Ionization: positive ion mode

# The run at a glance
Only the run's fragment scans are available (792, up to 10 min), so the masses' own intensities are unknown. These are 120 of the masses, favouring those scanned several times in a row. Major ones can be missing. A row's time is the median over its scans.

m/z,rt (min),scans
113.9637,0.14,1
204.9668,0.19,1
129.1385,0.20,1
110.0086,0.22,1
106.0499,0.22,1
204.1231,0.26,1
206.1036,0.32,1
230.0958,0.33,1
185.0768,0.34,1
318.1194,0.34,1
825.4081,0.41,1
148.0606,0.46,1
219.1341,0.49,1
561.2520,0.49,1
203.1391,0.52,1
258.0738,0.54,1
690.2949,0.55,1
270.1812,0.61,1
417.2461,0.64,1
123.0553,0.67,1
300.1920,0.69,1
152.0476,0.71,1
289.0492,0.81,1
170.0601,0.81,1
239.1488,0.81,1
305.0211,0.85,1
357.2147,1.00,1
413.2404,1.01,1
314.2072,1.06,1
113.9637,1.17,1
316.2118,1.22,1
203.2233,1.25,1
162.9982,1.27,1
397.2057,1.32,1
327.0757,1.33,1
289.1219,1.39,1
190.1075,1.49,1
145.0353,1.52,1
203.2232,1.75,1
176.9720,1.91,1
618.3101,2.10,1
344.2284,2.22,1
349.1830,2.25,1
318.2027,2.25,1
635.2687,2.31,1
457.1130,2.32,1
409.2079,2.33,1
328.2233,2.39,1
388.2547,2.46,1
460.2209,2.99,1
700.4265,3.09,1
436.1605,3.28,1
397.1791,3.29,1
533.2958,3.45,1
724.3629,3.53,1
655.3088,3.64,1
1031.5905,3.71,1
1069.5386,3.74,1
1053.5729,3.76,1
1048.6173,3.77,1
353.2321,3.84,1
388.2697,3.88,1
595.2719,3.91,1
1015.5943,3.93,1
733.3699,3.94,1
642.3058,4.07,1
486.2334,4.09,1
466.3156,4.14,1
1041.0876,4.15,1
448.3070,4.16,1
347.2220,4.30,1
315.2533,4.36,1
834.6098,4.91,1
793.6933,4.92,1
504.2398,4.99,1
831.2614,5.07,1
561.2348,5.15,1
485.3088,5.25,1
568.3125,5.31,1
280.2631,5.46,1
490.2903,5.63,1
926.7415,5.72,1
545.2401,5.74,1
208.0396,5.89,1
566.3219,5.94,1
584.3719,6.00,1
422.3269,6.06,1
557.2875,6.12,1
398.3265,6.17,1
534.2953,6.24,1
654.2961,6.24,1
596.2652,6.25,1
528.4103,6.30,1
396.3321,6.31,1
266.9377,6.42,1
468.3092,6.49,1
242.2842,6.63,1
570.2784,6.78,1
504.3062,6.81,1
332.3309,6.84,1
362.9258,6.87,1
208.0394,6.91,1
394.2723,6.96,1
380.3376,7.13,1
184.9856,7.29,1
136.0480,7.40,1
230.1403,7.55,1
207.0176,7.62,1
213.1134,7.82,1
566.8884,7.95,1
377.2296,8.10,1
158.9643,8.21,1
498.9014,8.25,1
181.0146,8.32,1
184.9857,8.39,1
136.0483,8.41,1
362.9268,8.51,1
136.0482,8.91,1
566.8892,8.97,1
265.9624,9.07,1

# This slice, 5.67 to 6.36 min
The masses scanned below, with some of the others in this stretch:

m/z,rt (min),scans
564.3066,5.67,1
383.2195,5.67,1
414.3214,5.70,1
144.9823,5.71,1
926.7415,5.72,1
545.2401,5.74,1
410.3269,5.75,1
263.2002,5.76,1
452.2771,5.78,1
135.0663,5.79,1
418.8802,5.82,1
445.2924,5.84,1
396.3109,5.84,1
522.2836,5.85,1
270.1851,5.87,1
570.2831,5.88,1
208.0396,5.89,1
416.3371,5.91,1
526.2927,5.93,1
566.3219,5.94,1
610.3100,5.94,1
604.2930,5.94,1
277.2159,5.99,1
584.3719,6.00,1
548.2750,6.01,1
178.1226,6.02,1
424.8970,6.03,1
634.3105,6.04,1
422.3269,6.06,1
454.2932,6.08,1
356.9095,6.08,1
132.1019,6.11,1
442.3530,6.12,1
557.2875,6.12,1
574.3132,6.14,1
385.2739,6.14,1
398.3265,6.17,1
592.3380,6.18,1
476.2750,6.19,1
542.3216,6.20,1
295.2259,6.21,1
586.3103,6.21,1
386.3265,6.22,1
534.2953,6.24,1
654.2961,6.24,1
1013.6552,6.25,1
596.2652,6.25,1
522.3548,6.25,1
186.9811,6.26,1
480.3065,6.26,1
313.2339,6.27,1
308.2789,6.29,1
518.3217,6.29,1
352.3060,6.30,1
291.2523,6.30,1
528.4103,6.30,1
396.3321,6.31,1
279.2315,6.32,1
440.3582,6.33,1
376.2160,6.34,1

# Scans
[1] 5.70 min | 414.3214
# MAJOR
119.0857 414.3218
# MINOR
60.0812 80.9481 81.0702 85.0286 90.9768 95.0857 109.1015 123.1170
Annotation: Ion formula C23H44NO5+; adduct and structure open. Confidence 1.00.
Peak assignments: 414.3218 C23H44NO5+ precursor; 119.0857 C9H11+; 95.0857 C7H11+; 85.0286 C4H5O2+

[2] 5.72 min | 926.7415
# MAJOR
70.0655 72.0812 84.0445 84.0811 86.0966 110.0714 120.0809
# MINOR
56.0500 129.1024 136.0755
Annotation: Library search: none. No formula scored well. By mass alone: 129.1024 C6H13N2O+, 120.0809 C8H10N+, 110.0714 C5H8N3+, 86.0966 C5H12N+, 84.0811 C5H10N+, 84.0445 C4H6NO+, 72.0812 C4H10N+, 70.0655 C4H8N+, 56.0500 C3H6N+. Possible markers: 120.0809 (phenylalanine immonium), 110.0714 (histidine immonium), 86.0966 (leucine or isoleucine immonium).

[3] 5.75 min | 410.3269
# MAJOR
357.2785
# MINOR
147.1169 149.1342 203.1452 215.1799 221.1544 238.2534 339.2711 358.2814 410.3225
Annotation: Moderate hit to Deoxycholic acid, CC(CCC(=O)O)C1CCC2C3CCC4CC(O)CCC4(C)C3CC(O)C12C; C24H40O4 as [M+NH4]+. The formula is firmer than the structure. Ambiguous: ChenoDeoxyCholic acid (CC(CCC(=O)O)C1CCC2C3C(O)CC4CC(O)CCC4(C)C3CCC12C) fits too. Compound class: Lipids and lipid-like molecules / Steroids and steroid derivatives.
Peak assignments: 410.3225 C24H44NO4+ precursor; 357.2785 C24H37O2+ (2 H2O + NH3 lost); 221.1544 C14H21O2+; 215.1799 C16H23+; 147.1169 C11H15+

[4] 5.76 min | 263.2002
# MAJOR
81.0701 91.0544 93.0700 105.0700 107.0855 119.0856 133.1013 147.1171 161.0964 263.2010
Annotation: Ion formula C17H27O2+; adduct and structure open. Confidence 1.00.
Peak assignments: 263.2010 C17H27O2+ precursor; 161.0964 C11H13O+; 147.1171 C11H15+; 133.1013 C10H13+; 119.0856 C9H11+; 107.0855 C8H11+; 105.0700 C8H9+; 93.0700 C7H9+; 91.0544 C7H7+; 81.0701 C6H9+

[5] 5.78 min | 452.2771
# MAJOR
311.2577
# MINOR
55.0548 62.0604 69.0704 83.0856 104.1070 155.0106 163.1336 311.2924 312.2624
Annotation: Lipid: LPE 16:1 (C21H42NO7P, [M+H]+).
Peak assignments: 311.2577 C19H35O3+; 163.1336 C8H19O3+; 155.0106 C3H8O5P+; 83.0856 C6H11+; 69.0704 C5H9+; 62.0604 C2H8NO+

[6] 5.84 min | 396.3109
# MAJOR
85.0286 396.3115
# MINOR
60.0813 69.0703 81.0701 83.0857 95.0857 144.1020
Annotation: Ion formula C23H42NO4+; adduct and structure open. Confidence 1.00. Class: Fatty Acyls.
Peak assignments: 396.3115 C23H42NO4+ precursor; 144.1020 C7H14NO2+; 85.0286 C4H5O2+; 83.0857 C6H11+; 69.0703 C5H9+; 60.0813 C3H10N+

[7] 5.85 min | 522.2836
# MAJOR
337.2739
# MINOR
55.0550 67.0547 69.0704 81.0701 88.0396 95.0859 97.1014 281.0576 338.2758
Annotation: Ion formula C24H45NO9P+; adduct and structure open. Confidence 0.96. Class: Glycerophospholipids.
Peak assignments: 337.2739 C21H37O3+; 281.0576 C13H14O5P+; 97.1014 C7H13+; 95.0859 C7H11+; 88.0396 C3H6NO2+; 81.0701 C6H9+; 69.0704 C5H9+; 67.0547 C5H7+; 55.0550 C4H7+

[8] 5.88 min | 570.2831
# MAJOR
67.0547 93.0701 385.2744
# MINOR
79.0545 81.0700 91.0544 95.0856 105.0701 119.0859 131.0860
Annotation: [M+H]+ of C28H44NO9P. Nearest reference: LPS 22:6; the fit is partial. (lysophosphatidylserine).
Peak assignments: 385.2744 C25H37O3+; 131.0860 C10H11+; 119.0859 C9H11+; 105.0701 C8H9+; 95.0856 C7H11+; 93.0701 C7H9+; 91.0544 C7H7+

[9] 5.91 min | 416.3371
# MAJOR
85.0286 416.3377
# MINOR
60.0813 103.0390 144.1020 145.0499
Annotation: CAR 16:0;O, C23H45NO5, [M+H]+; acylcarnitine by its class-specific fragments. The places of the oxygens and of any double bond are not determined.
Peak assignments: 416.3377 C23H46NO5+ precursor; 145.0499 C6H9O4+; 144.1020 C7H14NO2+; 85.0286 C4H5O2+; 60.0813 C3H10N+

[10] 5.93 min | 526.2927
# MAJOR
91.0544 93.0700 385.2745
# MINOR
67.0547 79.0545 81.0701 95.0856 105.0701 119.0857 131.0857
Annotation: Lipid: LPE 22:6 (C27H44NO7P, [M+H]+).
Peak assignments: 385.2745 C25H37O3+; 131.0857 C10H11+; 119.0857 C9H11+; 105.0701 C8H9+; 95.0856 C7H11+; 93.0700 C7H9+; 91.0544 C7H7+; 81.0701 C6H9+; 79.0545 C6H7+; 67.0547 C5H7+

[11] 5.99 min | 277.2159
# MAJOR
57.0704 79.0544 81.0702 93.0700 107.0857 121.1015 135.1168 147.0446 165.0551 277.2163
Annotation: Ion formula C18H29O2+; adduct and structure open. Confidence 1.00.
Peak assignments: 277.2163 C18H29O2+ precursor; 135.1168 C10H15+; 121.1015 C9H13+; 107.0857 C8H11+; 93.0700 C7H9+; 81.0702 C6H9+; 79.0544 C6H7+; 57.0704 C4H9+

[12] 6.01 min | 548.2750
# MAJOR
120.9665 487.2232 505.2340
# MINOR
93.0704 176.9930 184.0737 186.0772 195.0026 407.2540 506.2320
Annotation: Comes out with scan 10, and the two masses fit one molecule, C27H44NO7P, as [M+H]+ there and [M+Na]+ here. The ion is then C27H44NNaO7P+.
Peak assignments: 505.2340 C25H39NaO7P+ (C2H5N lost); 487.2232 C25H37NaO6P+ (C2H7NO lost); 195.0026 C3H9NaO6P+; 186.0772 C8H12NO4+; 176.9930 C3H7NaO5P+; 93.0704 C7H9+

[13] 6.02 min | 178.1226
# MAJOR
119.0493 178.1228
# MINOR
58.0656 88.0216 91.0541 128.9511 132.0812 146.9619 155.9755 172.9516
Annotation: Ion formula C11H16NO+; adduct and structure open. Confidence 1.00.
Peak assignments: 178.1228 C11H16NO+ precursor; 132.0812 C9H10N+ (C2H6O lost); 119.0493 C8H7O+ (C3H9N lost); 91.0541 C7H7+ (C4H9NO lost); 58.0656 C3H8N+
Structure candidates for C11H16NO [M]+, most likely first: trimethyl(phenacyl)azanium, C[N+](C)(C)CC(=O)c1ccccc1, p=23%; (3-formylphenyl)methyl-trimethylazanium, C[N+](C)(C)Cc1cccc(C=O)c1, p=18%; (2-formylphenyl)methyl-trimethylazanium, C[N+](C)(C)Cc1ccccc1C=O, p=17%; (4-formylphenyl)methyl-trimethylazanium, C[N+](C)(C)Cc1ccc(C=O)cc1, p=4%; something else, p=38%

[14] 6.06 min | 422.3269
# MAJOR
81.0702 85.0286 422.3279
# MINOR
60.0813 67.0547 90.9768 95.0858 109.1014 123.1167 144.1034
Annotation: Ion formula C25H44NO4+; adduct and structure open. Confidence 1.00. Class: Fatty Acyls.
Peak assignments: 422.3279 C25H44NO4+ precursor; 109.1014 C8H13+; 95.0858 C7H11+; 85.0286 C4H5O2+; 81.0702 C6H9+; 67.0547 C5H7+; 60.0813 C3H10N+

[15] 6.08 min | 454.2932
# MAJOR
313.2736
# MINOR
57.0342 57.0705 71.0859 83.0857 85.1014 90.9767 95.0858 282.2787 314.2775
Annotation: [M+H]+ of LPE 16:0, C21H44NO7P (rule-based lipid annotation).
Peak assignments: 313.2736 C19H37O3+; 282.2787 C18H36NO+; 95.0858 C7H11+; 85.1014 C6H13+; 83.0857 C6H11+; 71.0859 C5H11+; 57.0705 C4H9+

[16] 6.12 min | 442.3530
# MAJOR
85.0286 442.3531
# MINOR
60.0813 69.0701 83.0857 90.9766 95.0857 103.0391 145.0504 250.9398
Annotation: acylcarnitine; CAR 18:1;O; C25H47NO5; [M+H]+. Only the carbons, unsaturation and extra oxygens of the chain are known.
Peak assignments: 442.3531 C25H48NO5+ precursor; 145.0504 C6H9O4+; 85.0286 C4H5O2+; 60.0813 C3H10N+

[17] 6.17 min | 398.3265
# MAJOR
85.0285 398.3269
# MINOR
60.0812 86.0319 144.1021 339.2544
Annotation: Ion formula C23H44NO4+; adduct and structure open. Confidence 1.00. Class: Fatty Acyls.
Peak assignments: 398.3269 C23H44NO4+ precursor; 85.0285 C4H5O2+; 60.0812 C3H10N+

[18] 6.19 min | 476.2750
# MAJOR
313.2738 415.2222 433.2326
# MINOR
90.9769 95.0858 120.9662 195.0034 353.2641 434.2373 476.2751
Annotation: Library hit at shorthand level: LPE 16:0 | C21H44NO7P | [M+Na]+. The spectrum gives chain length, not branching or attachment site. Belongs to lysophosphatidylethanolamine.
Peak assignments: 476.2751 C21H44NNaO7P+ precursor; 433.2326 C19H39NaO7P+ (C2H5N lost); 415.2222 C19H37NaO6P+ (C2H7NO lost); 313.2738 C19H37O3+; 195.0034 C3H9NaO6P+

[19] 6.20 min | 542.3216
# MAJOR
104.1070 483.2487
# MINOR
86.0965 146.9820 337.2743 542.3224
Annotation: C26H50NNaO7P+; most likely C26H50NO7P as [M+Na]+. No structure assigned. Confidence 0.99. Class: Glycerophospholipids.
Peak assignments: 542.3224 C26H50NNaO7P+ precursor; 483.2487 C23H41NaO7P+ (C3H9N lost); 337.2743 C21H37O3+; 146.9820 C2H5NaO4P+; 104.1070 C5H14NO+; 86.0965 C5H12N+

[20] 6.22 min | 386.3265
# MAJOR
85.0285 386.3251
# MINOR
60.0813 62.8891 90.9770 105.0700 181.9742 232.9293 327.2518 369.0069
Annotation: Level 3: CAR 15:0 | C22H43NO4 | [M+H]+.
Peak assignments: 386.3251 C22H44NO4+ precursor; 105.0700 C8H9+; 85.0285 C4H5O2+; 60.0813 C3H10N+

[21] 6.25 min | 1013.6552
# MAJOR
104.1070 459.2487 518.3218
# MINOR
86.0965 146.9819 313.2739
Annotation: Ion formula C48H100N2NaO14P2+; adduct and structure open. Confidence 0.99. Class: Glycerophospholipids.
Peak assignments: 518.3218 C24H50NNaO7P+; 146.9819 C2H5NaO4P+; 104.1070 C5H14NO+; 86.0965 C5H12N+

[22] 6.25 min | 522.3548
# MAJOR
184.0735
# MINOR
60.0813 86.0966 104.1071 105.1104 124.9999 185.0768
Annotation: lysophosphatidylcholine; LPC 18:1; C26H52NO7P; [M+H]+.
Peak assignments: 184.0735 C5H15NO4P+; 124.9999 C2H6O4P+; 104.1071 C5H14NO+; 86.0966 C5H12N+

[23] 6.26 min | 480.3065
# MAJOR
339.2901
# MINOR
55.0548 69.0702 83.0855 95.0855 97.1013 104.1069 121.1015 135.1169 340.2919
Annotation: Level 3: LPE 18:1 | C23H46NO7P | [M+H]+.
Peak assignments: 339.2901 C21H39O3+; 135.1169 C10H15+; 121.1015 C9H13+; 97.1013 C7H13+; 95.0855 C7H11+; 83.0855 C6H11+; 69.0702 C5H9+; 55.0548 C4H7+

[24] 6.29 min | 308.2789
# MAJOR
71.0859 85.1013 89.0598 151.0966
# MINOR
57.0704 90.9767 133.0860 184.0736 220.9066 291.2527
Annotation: C16H38NO4+; most likely C16H34O4 as [M+NH4]+. No structure assigned. Confidence 0.97. Class: Organooxygen compounds.
Peak assignments: 291.2527 C16H35O4+ (NH3 lost); 151.0966 C6H15O4+; 85.1013 C6H13+; 71.0859 C5H11+; 57.0704 C4H9+
Structure candidates for C16H34O4 [M+NH4]+, most likely first: 2-[2-(2-decoxyethoxy)ethoxy]ethanol, CCCCCCCCCCOCCOCCOCCO, p=49%; 2-[2-[2-(8-methylnonoxy)ethoxy]ethoxy]ethanol, CC(C)CCCCCCCOCCOCCOCCO, p=14%; 2-[2-[2-(3-methylnonoxy)ethoxy]ethoxy]ethanol, CCCCCCC(C)CCOCCOCCOCCO, p=6%; 2-[2-[2-(7-methylnonoxy)ethoxy]ethoxy]ethanol, CCC(C)CCCCCCOCCOCCOCCO, p=4%; something else, p=27%

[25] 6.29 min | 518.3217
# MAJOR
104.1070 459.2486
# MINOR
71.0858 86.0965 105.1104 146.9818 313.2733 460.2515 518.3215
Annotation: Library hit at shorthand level: LPC 16:0 | C24H50NO7P | [M+Na]+. Belongs to lysophosphatidylcholine.
Peak assignments: 518.3215 C24H50NNaO7P+ precursor; 459.2486 C21H41NaO7P+ (C3H9N lost); 313.2733 C19H37O3+; 146.9818 C2H5NaO4P+; 104.1070 C5H14NO+; 86.0965 C5H12N+; 71.0858 C5H11+

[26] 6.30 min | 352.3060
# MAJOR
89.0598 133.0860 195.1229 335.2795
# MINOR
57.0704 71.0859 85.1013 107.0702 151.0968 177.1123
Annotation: C18H42NO5+; most likely C18H38O5 as [M+NH4]+. No structure assigned. Confidence 0.97. Class: Organooxygen compounds.
Peak assignments: 335.2795 C18H39O5+ (NH3 lost); 195.1229 C8H19O5+; 151.0968 C6H15O4+; 107.0702 C4H11O3+; 85.1013 C6H13+; 71.0859 C5H11+; 57.0704 C4H9+
Structure candidates for C18H38O5 [M+NH4]+, most likely first: 2-[2-[2-(2-decoxyethoxy)ethoxy]ethoxy]ethanol, CCCCCCCCCCOCCOCCOCCOCCO, p=37%; 2-[2-[2-[2-(8-methylnonoxy)ethoxy]ethoxy]ethoxy]ethanol, CC(C)CCCCCCCOCCOCCOCCOCCO, p=5%; something else, p=58%

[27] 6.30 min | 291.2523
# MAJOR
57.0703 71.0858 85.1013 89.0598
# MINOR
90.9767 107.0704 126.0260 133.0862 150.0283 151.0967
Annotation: Elutes with scan 24, and together they fit one molecule, C16H34O4, as [M+NH4]+ there and [M+H]+ here. [M+H]+ of C16H34O4; a weak lead is 2-[2-(2-decoxyethoxy)ethoxy]ethanol, CCCCCCCCCCOCCOCCOCCO or something close to it. Confidence 0.54. Class: Organooxygen compounds.
Peak assignments: 151.0967 C6H15O4+; 107.0704 C4H11O3+; 85.1013 C6H13+; 71.0858 C5H11+; 57.0703 C4H9+

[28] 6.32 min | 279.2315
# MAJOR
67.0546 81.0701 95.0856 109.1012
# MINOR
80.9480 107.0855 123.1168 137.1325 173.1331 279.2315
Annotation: Ion formula C18H31O2+; adduct and structure open. Confidence 1.00. Class: Fatty Acyls.
Peak assignments: 279.2315 C18H31O2+ precursor; 137.1325 C10H17+; 123.1168 C9H15+; 109.1012 C8H13+; 107.0855 C8H11+; 95.0856 C7H11+; 81.0701 C6H9+; 67.0546 C5H7+

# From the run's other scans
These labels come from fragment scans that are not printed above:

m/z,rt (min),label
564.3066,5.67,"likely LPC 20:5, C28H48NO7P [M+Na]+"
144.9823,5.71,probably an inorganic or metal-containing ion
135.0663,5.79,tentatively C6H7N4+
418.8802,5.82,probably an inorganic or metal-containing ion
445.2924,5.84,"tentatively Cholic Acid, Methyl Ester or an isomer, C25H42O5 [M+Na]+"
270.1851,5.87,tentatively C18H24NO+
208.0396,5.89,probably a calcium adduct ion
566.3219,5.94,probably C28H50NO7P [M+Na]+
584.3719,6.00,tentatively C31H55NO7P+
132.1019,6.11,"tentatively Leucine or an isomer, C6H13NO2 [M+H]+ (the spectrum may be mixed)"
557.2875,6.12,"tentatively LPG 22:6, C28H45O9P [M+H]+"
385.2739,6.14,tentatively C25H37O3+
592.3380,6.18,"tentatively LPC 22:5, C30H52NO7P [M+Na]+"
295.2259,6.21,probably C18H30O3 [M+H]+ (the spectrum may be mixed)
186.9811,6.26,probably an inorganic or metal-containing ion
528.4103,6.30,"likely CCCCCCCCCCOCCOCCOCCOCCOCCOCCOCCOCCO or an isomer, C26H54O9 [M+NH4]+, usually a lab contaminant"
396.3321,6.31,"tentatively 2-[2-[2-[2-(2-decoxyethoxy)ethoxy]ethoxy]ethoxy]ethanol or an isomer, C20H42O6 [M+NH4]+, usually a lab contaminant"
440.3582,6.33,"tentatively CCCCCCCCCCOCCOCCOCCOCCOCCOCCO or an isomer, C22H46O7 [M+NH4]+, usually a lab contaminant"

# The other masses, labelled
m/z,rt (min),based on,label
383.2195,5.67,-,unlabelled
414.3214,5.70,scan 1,C23H44NO5+
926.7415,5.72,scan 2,unlabelled
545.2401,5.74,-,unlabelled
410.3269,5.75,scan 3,"tentatively Deoxycholic acid or an isomer, C24H40O4 [M+NH4]+"
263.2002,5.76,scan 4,C17H27O2+
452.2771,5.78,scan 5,"LPE 16:1, C21H42NO7P [M+H]+"
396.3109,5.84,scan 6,C23H42NO4+
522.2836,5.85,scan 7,C24H45NO9P+
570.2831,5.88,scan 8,"tentatively LPS 22:6 or an isomer, C28H44NO9P [M+H]+"
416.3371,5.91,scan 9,"CAR 16:0;O, C23H45NO5 [M+H]+"
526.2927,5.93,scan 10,"LPE 22:6, C27H44NO7P [M+H]+"
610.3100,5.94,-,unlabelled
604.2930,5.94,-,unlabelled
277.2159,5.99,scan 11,C18H29O2+
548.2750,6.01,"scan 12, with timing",probably [M+Na]+ of the molecule that gives 526.2927 (LPE 22:6)
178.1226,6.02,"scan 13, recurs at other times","C11H16NO+ (perhaps background, or a peak's tail)"
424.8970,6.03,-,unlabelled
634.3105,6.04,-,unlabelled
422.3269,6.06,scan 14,C25H44NO4+
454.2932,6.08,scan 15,"LPE 16:0, C21H44NO7P [M+H]+"
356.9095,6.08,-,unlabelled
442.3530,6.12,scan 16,"CAR 18:1;O, C25H47NO5 [M+H]+"
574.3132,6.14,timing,probably [M+NH4]+ of the molecule that gives 557.2875 (tentatively LPG 22:6)
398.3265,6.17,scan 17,C23H44NO4+
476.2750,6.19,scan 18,"putatively LPE 16:0, C21H44NO7P [M+Na]+"
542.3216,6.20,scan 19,probably C26H50NO7P [M+Na]+
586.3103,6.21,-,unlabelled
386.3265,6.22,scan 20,"CAR 15:0, C22H43NO4 [M+H]+"
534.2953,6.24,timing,probably [M+K]+ of the molecule that gives 518.3217 (putatively LPC 16:0)
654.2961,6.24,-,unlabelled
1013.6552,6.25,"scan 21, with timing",probably [2M+Na]+ of the molecule that gives 518.3217 (putatively LPC 16:0)
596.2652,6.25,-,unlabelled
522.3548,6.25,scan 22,"LPC 18:1, C26H52NO7P [M+H]+"
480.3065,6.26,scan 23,"LPE 18:1, C23H46NO7P [M+H]+"
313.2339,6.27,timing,"probably [M+Na]+ of the molecule that gives 291.2523 (tentatively 2-[2-(2-decoxyethoxy)ethoxy]ethanol or an isomer), usually a lab contaminant"
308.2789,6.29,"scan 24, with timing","probably [M+NH4]+ of the molecule that gives 291.2523 (tentatively 2-[2-(2-decoxyethoxy)ethoxy]ethanol or an isomer), usually a lab contaminant"
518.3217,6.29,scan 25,"putatively LPC 16:0, C24H50NO7P [M+Na]+"
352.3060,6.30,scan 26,"probably C18H38O5 [M+NH4]+, in a PEG-type series, so probably a contaminant"
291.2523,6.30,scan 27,"tentatively 2-[2-(2-decoxyethoxy)ethoxy]ethanol or an isomer, C16H34O4 [M+H]+, usually a lab contaminant"
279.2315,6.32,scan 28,C18H31O2+
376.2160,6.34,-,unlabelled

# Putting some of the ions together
- At 5.93 min, 2 masses probably come from one molecule, LPE 22:6 (C27H44NO7P): 526.2927 [M+H]+ and 548.2750 [M+Na]+.
- At 6.12 min, 2 masses probably come from one molecule, tentatively LPG 22:6 (C28H45O9P): 557.2875 [M+H]+ and 574.3132 [M+NH4]+.
- At 6.29 min, 3 masses probably come from one molecule, putatively LPC 16:0 (C24H50NO7P): 518.3217 [M+Na]+, 534.2953 [M+K]+ and 1013.6552 [2M+Na]+.
- At 6.30 min, 3 masses probably come from one molecule, tentatively 2-[2-(2-decoxyethoxy)ethoxy]ethanol or an isomer (C16H34O4), usually a lab contaminant: 291.2523 [M+H]+, 313.2339 [M+Na]+ and 308.2789 [M+NH4]+.